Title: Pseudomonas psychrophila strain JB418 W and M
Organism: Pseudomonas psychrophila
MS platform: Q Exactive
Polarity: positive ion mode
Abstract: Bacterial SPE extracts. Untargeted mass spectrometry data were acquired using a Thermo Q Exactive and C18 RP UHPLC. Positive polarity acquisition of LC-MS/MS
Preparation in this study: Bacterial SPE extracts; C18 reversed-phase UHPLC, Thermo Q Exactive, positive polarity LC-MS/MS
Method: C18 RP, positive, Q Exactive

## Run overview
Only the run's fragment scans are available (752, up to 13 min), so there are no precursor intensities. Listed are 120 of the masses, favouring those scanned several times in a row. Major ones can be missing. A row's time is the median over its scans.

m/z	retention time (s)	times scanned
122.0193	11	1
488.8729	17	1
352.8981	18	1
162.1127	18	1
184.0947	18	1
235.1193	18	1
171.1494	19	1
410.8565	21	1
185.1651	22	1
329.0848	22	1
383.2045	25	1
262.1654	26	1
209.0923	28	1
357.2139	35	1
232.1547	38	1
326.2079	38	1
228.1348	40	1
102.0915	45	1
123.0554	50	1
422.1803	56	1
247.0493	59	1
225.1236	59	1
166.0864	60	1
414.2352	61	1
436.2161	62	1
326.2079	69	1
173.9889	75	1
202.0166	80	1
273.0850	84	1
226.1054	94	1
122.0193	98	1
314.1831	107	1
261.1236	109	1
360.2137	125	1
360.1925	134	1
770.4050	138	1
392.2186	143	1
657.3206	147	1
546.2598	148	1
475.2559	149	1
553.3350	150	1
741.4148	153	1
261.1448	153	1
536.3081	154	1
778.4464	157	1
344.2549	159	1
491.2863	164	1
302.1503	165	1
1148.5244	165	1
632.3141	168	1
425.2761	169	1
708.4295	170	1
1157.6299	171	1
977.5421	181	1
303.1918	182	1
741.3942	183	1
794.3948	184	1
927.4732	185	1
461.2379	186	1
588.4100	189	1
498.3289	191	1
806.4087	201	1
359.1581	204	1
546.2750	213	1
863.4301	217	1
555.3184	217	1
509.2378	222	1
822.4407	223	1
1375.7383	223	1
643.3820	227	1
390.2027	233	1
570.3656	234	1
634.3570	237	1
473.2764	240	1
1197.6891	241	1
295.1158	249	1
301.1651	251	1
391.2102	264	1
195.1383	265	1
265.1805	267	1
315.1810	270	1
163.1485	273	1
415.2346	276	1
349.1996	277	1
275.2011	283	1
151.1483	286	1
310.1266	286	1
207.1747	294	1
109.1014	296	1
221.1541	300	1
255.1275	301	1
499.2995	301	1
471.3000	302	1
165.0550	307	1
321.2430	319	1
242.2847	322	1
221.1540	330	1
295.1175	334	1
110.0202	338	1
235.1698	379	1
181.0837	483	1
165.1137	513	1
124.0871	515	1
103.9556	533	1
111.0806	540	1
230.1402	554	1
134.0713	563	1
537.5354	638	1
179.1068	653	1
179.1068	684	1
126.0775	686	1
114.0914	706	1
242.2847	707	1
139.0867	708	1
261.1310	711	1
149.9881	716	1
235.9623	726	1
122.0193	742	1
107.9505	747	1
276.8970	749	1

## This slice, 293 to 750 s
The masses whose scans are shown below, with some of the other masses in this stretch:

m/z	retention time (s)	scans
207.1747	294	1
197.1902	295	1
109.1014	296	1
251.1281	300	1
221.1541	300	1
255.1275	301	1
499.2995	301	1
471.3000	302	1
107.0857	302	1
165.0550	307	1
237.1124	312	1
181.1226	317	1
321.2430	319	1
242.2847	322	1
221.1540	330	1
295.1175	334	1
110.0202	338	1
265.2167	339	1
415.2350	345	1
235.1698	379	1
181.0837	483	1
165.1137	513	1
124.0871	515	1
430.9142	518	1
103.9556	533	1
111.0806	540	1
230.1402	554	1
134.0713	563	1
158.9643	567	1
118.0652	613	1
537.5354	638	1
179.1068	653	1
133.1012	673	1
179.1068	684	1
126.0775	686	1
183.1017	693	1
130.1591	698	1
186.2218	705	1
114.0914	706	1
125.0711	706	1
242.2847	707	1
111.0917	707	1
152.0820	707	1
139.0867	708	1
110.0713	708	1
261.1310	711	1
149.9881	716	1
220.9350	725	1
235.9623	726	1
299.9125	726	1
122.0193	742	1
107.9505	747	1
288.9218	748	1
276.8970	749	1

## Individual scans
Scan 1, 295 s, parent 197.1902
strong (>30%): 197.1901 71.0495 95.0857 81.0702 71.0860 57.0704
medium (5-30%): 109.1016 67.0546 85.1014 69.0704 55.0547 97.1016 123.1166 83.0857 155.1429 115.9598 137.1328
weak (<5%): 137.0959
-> The ion is C13H25O+. (p = 1.00).
Annotated peaks:
- 55.0547 C4H7+ (loss of C9H18O)
- 57.0704 C4H9+ (loss of C9H16O)
- 67.0546 C5H7+ (loss of C8H18O)
- 69.0704 C5H9+ (loss of C8H16O)
- 71.0495 C4H7O+ (loss of C9H18)
- 71.0860 C5H11+ (loss of C8H14O)
- 81.0702 C6H9+ (loss of C7H16O)
- 83.0857 C6H11+ (loss of C7H14O)
- 85.1014 C6H13+ (loss of C7H12O)
- 95.0857 C7H11+ (loss of C6H14O)
- 97.1016 C7H13+ (loss of C6H12O)
- 109.1016 C8H13+ (loss of C5H12O)
- 123.1166 C9H15+ (loss of C4H10O)
- 137.1328 C10H17+ (loss of C3H8O)
- 155.1429 C10H19O+ (loss of C3H6)
- 197.1901 C13H25O+ precursor

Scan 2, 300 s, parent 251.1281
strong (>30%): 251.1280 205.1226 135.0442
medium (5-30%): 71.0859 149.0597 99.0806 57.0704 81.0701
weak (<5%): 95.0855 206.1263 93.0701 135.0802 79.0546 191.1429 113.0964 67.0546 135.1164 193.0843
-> Likely formula C14H18O4 ([M+H]+, ion C14H19O4+). (p = 0.87).
Annotated peaks:
- 57.0704 C4H9+ (loss of C10H10O4)
- 67.0546 C5H7+ (loss of C9H12O4)
- 71.0859 C5H11+ (loss of C9H8O4)
- 79.0546 C6H7+ (loss of C8H12O4)
- 81.0701 C6H9+ (loss of C8H10O4)
- 93.0701 C7H9+ (loss of C7H10O4)
- 95.0855 C7H11+ (loss of C7H8O4)
- 99.0806 C6H11O+ (loss of C8H8O3)
- 113.0964 C7H13O+ (loss of C7H6O3)
- 135.0442 C8H7O2+ (loss of C6H12O2)
- 135.0802 C9H11O+ (loss of C5H8O3)
- 135.1164 C10H15+ (loss of C4H4O4)
- 149.0597 C9H9O2+ (loss of C5H10O2)
- 205.1226 C13H17O2+ (loss of CH2O2)
- 251.1280 C14H19O4+ precursor

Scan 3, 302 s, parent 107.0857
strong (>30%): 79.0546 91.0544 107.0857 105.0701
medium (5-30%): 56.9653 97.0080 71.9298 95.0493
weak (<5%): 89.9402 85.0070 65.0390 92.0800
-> The ion is C8H11+. (p = 1.00).
Annotated peaks:
- 79.0546 C6H7+ (loss of C2H4)
- 91.0544 C7H7+ (loss of CH4)
- 107.0857 C8H11+ precursor
Chance of each structure for C8H12O [M+H-H2O]+:
- 2,5-dimethylcyclohexa-2,4-dien-1-ol, CC1=CC=C(C)C(O)C1 (0.07)
- 1,5-dimethylcyclohexa-2,4-dien-1-ol, CC1=CC=CC(C)(O)C1 (0.06)
- 1,4-dimethylcyclohexa-2,4-dien-1-ol, CC1=CCC(C)(O)C=C1 (0.05)
- other (0.82)

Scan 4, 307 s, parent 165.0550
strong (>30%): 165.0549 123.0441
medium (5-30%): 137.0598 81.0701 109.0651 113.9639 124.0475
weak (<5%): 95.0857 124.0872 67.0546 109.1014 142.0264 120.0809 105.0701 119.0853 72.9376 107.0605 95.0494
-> The ion is C9H9O3+. (p = 0.99).
Annotated peaks:
- 81.0701 C6H9+ (loss of C3O3)
- 109.0651 C7H9O+ (loss of C2O2)
- 123.0441 C7H7O2+ (loss of C2H2O)
- 137.0598 C8H9O2+ (loss of CO)
- 165.0549 C9H9O3+ precursor

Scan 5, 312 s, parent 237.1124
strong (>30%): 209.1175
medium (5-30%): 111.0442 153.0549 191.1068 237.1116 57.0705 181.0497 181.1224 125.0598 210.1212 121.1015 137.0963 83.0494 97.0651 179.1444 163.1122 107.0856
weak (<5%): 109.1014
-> The ion is C13H17O4+. (p = 0.99).
Annotated peaks:
- 57.0705 C4H9+ (loss of C9H8O4)
- 83.0494 C5H7O+ (loss of C8H10O3)
- 97.0651 C6H9O+ (loss of C7H8O3)
- 107.0856 C8H11+ (loss of C5H6O4)
- 109.1014 C8H13+ (loss of C5H4O4)
- 111.0442 C6H7O2+ (loss of C7H10O2)
- 121.1015 C9H13+ (loss of C4H4O4)
- 125.0598 C7H9O2+ (loss of C6H8O2)
- 137.0963 C9H13O+ (loss of C4H4O3)
- 153.0549 C8H9O3+ (loss of C5H8O)
- 163.1122 C11H15O+ (loss of C2H2O3)
- 181.0497 C9H9O4+ (loss of C4H8)
- 181.1224 C11H17O2+ (loss of C2O2)
- 191.1068 C12H15O2+ (loss of CH2O2)
- 209.1175 C12H17O3+ (loss of CO)
- 237.1116 C13H17O4+ precursor
Chance of each structure for C13H16O4 [M+H]+:
- CC1(C)CC(=O)C2=C(C1)OC1OC(=O)CC21C (0.11)
- CC1(C)CC(=O)C2=C(C1)OC1(CCC(=O)O1)C2 (0.06)
- other (0.83)

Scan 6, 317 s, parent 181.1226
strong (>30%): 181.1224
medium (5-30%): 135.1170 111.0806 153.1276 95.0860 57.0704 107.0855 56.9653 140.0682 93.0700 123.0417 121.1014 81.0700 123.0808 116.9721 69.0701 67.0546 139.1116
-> The ion is C11H17O2+. (p = 1.00).
Annotated peaks:
- 57.0704 C4H9+ (loss of C7H8O2)
- 67.0546 C5H7+ (loss of C6H10O2)
- 69.0701 C5H9+ (loss of C6H8O2)
- 81.0700 C6H9+ (loss of C5H8O2)
- 93.0700 C7H9+ (loss of C4H8O2)
- 95.0860 C7H11+ (loss of C4H6O2)
- 107.0855 C8H11+ (loss of C3H6O2)
- 111.0806 C7H11O+ (loss of C4H6O)
- 121.1014 C9H13+ (loss of C2H4O2)
- 123.0808 C8H11O+ (loss of C3H6O)
- 135.1170 C10H15+ (loss of CH2O2)
- 139.1116 C9H15O+ (loss of C2H2O)
- 153.1276 C10H17O+ (loss of CO)
- 181.1224 C11H17O2+ precursor

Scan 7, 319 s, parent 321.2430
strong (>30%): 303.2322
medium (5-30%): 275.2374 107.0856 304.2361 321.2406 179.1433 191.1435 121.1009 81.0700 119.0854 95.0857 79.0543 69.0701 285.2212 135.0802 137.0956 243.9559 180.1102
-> Likely formula C20H32O3 ([M+H]+, ion C20H33O3+). (p = 0.95).
Annotated peaks:
- 69.0701 C5H9+
- 79.0543 C6H7+
- 81.0700 C6H9+
- 95.0857 C7H11+
- 107.0856 C8H11+
- 119.0854 C9H11+
- 121.1009 C9H13+
- 135.0802 C9H11O+ (loss of C11H22O2)
- 137.0956 C9H13O+ (loss of C11H20O2)
- 179.1433 C12H19O+ (loss of C8H14O2)
- 191.1435 C13H19O+ (loss of C7H14O2)
- 275.2374 C19H31O+ (loss of CH2O2)
- 285.2212 C20H29O+ (loss of 2 H2O)
- 303.2322 C20H31O2+ (loss of H2O)
- 321.2406 C20H33O3+ precursor

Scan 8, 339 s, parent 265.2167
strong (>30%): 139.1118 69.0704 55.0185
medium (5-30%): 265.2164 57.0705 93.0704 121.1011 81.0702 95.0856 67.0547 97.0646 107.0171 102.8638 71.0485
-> Ion formula probably C17H29O2+. (p = 0.76).
Annotated peaks:
- 55.0185 C3H3O+
- 57.0705 C4H9+
- 67.0547 C5H7+ (loss of C12H22O2)
- 69.0704 C5H9+ (loss of C12H20O2)
- 71.0485 C4H7O+ (loss of C13H22O)
- 81.0702 C6H9+ (loss of C11H20O2)
- 93.0704 C7H9+ (loss of C10H20O2)
- 95.0856 C7H11+ (loss of C10H18O2)
- 97.0646 C6H9O+ (loss of C11H20O)
- 121.1011 C9H13+ (loss of C8H16O2)
- 139.1118 C9H15O+ (loss of C8H14O)
- 265.2164 C17H29O2+ precursor

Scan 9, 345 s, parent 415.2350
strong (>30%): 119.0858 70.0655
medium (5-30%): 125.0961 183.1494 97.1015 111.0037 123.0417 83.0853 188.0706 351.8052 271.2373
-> Low-mass fragments fit 125.0961 C8H13O+, 119.0858 C9H11+, 97.1015 C7H13+, 83.0853 C6H11+, 70.0655 C4H8N+.

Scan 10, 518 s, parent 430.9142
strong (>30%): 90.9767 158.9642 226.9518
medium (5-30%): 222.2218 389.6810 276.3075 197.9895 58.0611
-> Likely salt cluster ion. (p = 0.84)

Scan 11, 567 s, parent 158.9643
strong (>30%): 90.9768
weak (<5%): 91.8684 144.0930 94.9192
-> Likely salt cluster ion. (p = 0.65)

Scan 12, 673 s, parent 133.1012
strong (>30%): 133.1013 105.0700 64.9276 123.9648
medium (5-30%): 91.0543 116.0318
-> The ion is C10H13+.

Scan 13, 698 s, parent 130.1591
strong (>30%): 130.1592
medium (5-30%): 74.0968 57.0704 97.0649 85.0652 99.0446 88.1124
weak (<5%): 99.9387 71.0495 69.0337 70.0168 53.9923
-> The ion is C8H20N+.

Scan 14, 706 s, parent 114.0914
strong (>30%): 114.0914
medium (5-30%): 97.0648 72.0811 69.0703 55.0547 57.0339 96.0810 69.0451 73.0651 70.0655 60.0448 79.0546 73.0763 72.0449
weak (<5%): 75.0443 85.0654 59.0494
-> The ion is C6H12NO+. (p = 1.00).
Annotated peaks:
- 55.0547 C4H7+ (loss of C2H5NO)
- 57.0339 C3H5O+ (loss of C3H7N)
- 59.0494 C3H7O+ (loss of C3H5N)
- 60.0448 C2H6NO+ (loss of C4H6)
- 69.0703 C5H9+ (loss of CH3NO)
- 70.0655 C4H8N+ (loss of C2H4O)
- 72.0449 C3H6NO+ (loss of C3H6)
- 72.0811 C4H10N+ (loss of C2H2O)
- 73.0651 C4H9O+ (loss of C2H3N)
- 79.0546 C6H7+ (loss of H2O + NH3)
- 85.0654 C5H9O+ (loss of CH3N)
- 96.0810 C6H10N+ (loss of H2O)
- 97.0648 C6H9O+ (loss of NH3)
- 114.0914 C6H12NO+ precursor

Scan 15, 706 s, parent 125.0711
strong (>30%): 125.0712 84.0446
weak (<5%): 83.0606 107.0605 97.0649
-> The ion is C6H9N2O+. (p = 1.00).
Annotated peaks:
- 83.0606 C4H7N2+ (loss of C2H2O)
- 84.0446 C4H6NO+ (loss of C2H3N)
- 107.0605 C6H7N2+ (loss of H2O)
- 125.0712 C6H9N2O+ precursor

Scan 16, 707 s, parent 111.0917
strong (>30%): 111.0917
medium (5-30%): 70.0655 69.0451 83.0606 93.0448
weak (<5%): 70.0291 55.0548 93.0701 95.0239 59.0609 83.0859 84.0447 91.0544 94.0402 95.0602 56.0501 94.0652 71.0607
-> The ion is C6H11N2+. (p = 1.00).
Annotated peaks:
- 55.0548 C4H7+ (loss of C2H4N2)
- 56.0501 C3H6N+ (loss of C3H5N)
- 59.0609 C2H7N2+ (loss of C4H4)
- 69.0451 C3H5N2+ (loss of C3H6)
- 70.0655 C4H8N+ (loss of C2H3N)
- 83.0606 C4H7N2+ (loss of C2H4)
- 95.0602 C5H7N2+ (loss of CH4)
- 111.0917 C6H11N2+ precursor

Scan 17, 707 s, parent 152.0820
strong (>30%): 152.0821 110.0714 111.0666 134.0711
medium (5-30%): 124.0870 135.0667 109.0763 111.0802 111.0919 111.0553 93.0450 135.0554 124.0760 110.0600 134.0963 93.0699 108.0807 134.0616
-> The ion is C7H10N3O+. (p = 0.99).
Annotated peaks:
- 93.0450 C5H5N2+ (loss of C2H5NO)
- 109.0763 C6H9N2+ (loss of HNCO)
- 110.0600 C6H8NO+ (loss of CH2N2)
- 110.0714 C5H8N3+ (loss of C2H2O)
- 111.0553 C5H7N2O+ (loss of C2H3N)
- 124.0870 C6H10N3+ (loss of CO)
- 134.0711 C7H8N3+ (loss of H2O)
- 135.0554 C7H7N2O+ (loss of NH3)
- 152.0821 C7H10N3O+ precursor

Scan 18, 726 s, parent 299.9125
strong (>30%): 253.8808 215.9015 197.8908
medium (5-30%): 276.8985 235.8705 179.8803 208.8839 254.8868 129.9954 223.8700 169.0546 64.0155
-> Likely inorganic or metal-containing ion. (p = 0.80)

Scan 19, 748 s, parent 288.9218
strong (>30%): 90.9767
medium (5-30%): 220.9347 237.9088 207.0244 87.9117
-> Likely inorganic or metal-containing ion. (p = 0.80)

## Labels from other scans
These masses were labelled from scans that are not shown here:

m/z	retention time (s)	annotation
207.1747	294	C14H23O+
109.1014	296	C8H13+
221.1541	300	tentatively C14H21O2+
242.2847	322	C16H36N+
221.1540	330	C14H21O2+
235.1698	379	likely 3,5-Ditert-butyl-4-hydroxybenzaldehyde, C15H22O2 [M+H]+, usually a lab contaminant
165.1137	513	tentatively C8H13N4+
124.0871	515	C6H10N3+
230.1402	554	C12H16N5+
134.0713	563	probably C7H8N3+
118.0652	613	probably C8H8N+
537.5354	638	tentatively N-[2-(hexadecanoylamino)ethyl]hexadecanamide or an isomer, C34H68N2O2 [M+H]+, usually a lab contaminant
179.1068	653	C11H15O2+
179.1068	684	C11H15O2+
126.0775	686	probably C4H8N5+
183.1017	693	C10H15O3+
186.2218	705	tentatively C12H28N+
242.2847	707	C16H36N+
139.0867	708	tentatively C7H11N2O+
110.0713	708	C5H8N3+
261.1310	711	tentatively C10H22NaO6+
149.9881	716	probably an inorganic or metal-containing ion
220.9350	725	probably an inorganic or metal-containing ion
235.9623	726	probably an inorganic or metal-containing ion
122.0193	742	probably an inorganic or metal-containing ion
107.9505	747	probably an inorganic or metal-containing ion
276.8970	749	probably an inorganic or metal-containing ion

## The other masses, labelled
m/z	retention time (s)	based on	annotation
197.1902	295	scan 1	C13H25O+
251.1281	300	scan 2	probably C14H18O4 [M+H]+
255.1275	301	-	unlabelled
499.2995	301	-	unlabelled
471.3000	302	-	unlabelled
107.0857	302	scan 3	C8H11+
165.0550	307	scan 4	C9H9O3+
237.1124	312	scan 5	C13H17O4+
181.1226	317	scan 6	C11H17O2+
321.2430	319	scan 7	probably C20H32O3 [M+H]+
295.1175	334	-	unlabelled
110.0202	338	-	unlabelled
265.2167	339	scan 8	tentatively C17H29O2+
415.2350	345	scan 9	unlabelled
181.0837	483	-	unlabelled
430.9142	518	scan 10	probably a salt cluster ion
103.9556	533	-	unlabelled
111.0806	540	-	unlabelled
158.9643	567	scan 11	probably a salt cluster ion
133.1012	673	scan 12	probably C10H13+
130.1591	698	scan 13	probably C8H20N+
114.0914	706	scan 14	C6H12NO+
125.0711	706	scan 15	C6H9N2O+
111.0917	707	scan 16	C6H11N2+
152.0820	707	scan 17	C7H10N3O+
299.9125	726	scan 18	probably an inorganic or metal-containing ion
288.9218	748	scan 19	probably an inorganic or metal-containing ion